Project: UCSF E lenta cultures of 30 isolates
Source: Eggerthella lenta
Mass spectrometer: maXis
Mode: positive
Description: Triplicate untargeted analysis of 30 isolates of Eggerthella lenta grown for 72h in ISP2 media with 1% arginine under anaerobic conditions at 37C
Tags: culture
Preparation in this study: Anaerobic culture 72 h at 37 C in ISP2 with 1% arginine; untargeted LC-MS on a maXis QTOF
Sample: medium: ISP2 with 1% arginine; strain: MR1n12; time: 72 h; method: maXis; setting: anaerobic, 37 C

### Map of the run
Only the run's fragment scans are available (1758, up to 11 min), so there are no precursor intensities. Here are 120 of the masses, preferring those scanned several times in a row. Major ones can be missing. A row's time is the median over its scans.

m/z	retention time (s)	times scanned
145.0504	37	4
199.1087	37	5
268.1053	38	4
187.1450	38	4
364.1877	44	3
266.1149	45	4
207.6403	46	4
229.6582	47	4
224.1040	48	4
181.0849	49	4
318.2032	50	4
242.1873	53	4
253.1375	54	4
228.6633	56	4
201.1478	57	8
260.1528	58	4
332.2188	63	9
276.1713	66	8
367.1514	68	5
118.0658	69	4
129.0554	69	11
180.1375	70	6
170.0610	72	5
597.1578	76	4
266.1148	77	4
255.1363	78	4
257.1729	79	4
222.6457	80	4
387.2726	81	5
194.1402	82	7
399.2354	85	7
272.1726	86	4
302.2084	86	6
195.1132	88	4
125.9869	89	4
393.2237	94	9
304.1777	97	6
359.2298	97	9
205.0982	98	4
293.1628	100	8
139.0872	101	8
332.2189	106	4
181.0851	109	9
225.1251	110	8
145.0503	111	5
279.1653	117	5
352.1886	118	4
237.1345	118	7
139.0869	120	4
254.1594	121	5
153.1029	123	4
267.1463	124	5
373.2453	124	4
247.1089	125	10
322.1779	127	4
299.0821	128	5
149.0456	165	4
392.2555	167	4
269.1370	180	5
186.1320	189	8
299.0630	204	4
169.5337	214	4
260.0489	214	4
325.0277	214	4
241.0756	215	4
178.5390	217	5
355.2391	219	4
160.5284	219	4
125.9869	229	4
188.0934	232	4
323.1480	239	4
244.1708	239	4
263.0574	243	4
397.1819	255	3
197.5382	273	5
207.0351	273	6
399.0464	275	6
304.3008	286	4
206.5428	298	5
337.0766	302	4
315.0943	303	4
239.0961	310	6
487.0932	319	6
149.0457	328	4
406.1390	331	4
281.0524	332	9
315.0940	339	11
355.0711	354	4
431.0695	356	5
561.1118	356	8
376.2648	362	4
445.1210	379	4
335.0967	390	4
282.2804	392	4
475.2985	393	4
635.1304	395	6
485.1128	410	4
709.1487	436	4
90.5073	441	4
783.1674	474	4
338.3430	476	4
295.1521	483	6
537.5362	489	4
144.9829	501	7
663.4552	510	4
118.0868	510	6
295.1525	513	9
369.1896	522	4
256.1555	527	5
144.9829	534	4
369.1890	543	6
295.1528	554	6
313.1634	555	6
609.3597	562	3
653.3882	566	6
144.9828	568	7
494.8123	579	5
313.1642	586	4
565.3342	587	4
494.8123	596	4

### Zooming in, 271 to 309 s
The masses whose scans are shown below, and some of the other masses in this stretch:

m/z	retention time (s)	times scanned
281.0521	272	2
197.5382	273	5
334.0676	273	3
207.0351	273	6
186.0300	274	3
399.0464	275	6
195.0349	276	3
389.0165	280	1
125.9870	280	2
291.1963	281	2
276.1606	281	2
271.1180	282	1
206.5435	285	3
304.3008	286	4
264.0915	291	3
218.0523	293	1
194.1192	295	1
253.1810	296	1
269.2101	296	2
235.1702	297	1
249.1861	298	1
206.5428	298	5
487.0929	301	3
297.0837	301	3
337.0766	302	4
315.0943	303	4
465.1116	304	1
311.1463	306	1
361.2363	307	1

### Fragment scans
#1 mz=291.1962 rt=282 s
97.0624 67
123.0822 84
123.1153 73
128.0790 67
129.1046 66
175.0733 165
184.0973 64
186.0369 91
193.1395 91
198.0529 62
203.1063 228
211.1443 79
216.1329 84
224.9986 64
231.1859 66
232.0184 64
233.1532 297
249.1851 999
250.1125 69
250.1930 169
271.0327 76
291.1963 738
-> Ion formula C18H27O3+; adduct and structure open.
Annotated peaks: m/z 203.1063 C13H15O2+ (loss of C5H12O) | m/z 233.1532 C15H21O2+ (loss of C3H6O) | m/z 249.1851 C16H25O2+ (loss of C2H2O) | m/z 250.1930 C16H26O2+• | m/z 291.1963 precursor
Candidates for C18H26O3 [M+H]+, with the chance of each: Inocoterone acetate, CCC1=C2CCC3(C)C(OC(C)=O)CCC3C2CCC1=O 24% | COc1cc(C)c(OC(C)=O)c2c1C(C)CCC2C(C)C 6% | CC(C)=CCC1=C(CCC(C)(C)O)C(=O)C(C)=C(C)C1=O 4% | other 66%

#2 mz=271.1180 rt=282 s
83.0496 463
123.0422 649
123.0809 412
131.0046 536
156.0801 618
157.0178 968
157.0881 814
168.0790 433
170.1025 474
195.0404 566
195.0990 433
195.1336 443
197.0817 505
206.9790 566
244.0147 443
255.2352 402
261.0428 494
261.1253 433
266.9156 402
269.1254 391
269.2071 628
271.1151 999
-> Small ions: 83.0496 C5H7O+. No confident formula. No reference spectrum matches.

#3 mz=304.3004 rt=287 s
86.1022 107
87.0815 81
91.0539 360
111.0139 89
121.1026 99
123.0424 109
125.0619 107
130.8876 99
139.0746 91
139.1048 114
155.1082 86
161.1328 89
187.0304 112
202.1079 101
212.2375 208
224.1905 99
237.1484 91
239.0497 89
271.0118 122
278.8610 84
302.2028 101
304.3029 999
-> Small ions: 161.1328 C12H17+, 91.0539 C7H7+, 87.0815 C5H11O+. No confident formula. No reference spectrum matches.

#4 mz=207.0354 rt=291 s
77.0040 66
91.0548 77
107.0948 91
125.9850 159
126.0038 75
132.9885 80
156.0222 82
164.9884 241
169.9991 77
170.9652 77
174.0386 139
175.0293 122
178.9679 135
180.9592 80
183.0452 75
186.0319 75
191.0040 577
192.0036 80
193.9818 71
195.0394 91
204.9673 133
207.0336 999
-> Losses from the precursor: C3H6 to 164.9884. No confident formula. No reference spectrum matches.

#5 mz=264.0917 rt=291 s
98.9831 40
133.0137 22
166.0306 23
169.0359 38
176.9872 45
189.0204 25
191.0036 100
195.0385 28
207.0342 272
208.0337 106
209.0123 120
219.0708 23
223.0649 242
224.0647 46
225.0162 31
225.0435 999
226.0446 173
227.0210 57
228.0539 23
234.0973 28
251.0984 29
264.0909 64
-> Reads as siloxane background ion.

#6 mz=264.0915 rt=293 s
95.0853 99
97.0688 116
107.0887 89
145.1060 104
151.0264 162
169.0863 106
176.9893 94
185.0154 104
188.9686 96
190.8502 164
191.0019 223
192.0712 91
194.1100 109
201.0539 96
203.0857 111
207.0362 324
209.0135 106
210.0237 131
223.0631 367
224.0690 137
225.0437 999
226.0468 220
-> Reads as siloxane background ion. This scan alone may not settle the call.

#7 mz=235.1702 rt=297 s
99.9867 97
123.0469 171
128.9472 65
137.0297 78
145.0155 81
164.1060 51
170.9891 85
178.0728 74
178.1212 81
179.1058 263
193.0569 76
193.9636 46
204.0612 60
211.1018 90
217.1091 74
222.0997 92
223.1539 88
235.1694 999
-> Ion formula probably C15H23O2+. This scan alone may not settle the call.

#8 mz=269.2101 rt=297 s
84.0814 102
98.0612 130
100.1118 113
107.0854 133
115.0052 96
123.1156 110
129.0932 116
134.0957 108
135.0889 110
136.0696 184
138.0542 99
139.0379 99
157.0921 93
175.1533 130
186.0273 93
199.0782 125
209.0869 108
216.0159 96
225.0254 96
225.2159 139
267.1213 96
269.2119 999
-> Small ions: 107.0854 C8H11+. No confident formula. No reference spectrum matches.

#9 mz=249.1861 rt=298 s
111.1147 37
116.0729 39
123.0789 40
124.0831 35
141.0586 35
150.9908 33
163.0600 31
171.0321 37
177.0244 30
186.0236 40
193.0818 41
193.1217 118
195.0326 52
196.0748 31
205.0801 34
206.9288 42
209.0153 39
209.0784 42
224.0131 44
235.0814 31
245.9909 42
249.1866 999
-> Ion formula probably C16H25O2+. This scan alone may not settle the call.

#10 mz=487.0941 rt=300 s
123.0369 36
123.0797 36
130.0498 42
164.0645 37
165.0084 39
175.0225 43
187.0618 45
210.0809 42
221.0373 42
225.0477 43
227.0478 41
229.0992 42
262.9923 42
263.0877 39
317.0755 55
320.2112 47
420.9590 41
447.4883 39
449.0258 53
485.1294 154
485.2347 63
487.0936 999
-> Small ions: 130.0498 C5H8NO3+. No confident formula. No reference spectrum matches.

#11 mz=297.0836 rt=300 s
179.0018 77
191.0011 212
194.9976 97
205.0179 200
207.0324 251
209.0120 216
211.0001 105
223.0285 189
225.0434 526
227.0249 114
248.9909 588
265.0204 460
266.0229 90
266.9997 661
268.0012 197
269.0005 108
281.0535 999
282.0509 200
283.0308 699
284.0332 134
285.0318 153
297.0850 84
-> Reads as siloxane background ion. This scan alone may not settle the call.

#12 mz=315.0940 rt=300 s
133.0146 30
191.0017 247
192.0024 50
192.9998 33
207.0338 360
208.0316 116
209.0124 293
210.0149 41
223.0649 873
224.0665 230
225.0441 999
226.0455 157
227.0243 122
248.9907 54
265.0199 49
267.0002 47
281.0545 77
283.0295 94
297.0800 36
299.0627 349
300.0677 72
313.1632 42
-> Reads as siloxane background ion.

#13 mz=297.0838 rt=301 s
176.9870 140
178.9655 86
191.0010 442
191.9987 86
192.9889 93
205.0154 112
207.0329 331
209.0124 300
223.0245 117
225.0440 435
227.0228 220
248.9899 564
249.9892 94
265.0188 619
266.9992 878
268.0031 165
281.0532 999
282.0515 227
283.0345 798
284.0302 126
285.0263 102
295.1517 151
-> Reads as siloxane background ion. This scan alone may not settle the call.

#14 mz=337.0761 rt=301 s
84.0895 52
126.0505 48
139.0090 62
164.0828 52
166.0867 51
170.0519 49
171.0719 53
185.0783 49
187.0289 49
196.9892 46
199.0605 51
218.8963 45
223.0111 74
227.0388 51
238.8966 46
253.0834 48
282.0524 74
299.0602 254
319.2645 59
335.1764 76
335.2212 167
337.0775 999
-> No confident formula. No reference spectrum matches.

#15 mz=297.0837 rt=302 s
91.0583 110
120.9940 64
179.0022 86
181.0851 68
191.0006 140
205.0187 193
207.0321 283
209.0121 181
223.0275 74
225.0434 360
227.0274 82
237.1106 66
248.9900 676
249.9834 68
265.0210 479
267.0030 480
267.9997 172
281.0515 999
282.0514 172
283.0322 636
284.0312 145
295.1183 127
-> Reads as siloxane background ion. This scan alone may not settle the call.

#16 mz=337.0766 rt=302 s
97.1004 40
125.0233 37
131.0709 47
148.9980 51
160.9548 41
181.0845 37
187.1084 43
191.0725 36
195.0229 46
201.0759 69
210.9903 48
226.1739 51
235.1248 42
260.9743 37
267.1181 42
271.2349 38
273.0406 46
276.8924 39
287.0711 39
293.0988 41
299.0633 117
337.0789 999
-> Small ions: 131.0709 C6H11O3+, 97.1004 C7H13+. No confident formula. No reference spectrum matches.

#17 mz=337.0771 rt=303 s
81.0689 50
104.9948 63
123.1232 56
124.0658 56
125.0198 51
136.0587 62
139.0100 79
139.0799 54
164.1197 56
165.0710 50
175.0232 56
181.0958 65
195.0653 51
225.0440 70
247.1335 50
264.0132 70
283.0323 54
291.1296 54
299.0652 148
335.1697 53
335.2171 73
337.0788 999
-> Losses from the precursor: C6H10O5 to 175.0232. No confident formula. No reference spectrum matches.

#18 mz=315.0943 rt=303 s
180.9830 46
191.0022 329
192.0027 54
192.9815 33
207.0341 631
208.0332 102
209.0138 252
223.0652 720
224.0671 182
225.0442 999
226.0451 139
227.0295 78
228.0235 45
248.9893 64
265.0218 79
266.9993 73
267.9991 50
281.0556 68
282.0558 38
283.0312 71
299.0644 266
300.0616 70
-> Reads as siloxane background ion.

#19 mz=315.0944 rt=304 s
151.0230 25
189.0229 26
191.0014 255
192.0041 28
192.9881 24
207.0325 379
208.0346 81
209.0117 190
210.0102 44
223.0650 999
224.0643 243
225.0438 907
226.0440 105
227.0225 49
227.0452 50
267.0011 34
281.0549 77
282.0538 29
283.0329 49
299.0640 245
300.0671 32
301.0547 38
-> Reads as siloxane background ion.

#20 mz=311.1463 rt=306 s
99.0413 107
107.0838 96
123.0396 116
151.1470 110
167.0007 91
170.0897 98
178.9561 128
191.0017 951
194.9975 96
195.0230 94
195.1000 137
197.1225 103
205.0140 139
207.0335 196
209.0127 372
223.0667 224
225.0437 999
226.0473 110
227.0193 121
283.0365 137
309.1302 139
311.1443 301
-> Reads as siloxane background ion. This scan alone may not settle the call.

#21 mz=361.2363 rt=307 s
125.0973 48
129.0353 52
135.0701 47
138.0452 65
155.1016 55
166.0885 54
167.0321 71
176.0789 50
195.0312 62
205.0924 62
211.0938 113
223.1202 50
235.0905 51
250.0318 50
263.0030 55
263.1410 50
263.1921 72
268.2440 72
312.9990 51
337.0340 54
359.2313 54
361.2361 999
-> Ion formula probably C20H34NaO4+.

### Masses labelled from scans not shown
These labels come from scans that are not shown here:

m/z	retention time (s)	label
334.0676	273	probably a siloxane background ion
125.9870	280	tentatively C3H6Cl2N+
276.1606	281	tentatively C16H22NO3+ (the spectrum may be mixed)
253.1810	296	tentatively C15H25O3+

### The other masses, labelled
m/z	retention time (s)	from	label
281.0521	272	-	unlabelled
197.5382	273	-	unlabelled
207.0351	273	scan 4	unlabelled
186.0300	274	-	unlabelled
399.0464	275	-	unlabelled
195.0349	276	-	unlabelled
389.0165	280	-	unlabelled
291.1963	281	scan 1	C18H27O3+
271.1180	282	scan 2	unlabelled
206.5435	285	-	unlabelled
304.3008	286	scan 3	unlabelled
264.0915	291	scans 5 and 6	probably a siloxane background ion
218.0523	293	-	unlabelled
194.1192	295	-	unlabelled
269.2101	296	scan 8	unlabelled
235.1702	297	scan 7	tentatively C15H23O2+
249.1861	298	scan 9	tentatively C16H25O2+
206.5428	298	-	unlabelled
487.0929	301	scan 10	unlabelled
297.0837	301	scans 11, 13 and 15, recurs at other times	probably a siloxane background ion (perhaps background, or a peak's tail)
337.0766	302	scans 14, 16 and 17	unlabelled
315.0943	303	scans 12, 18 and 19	probably a siloxane background ion
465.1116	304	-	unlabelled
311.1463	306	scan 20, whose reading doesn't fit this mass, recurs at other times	unlabelled (perhaps background, or a peak's tail)
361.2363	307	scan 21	tentatively C20H34NaO4+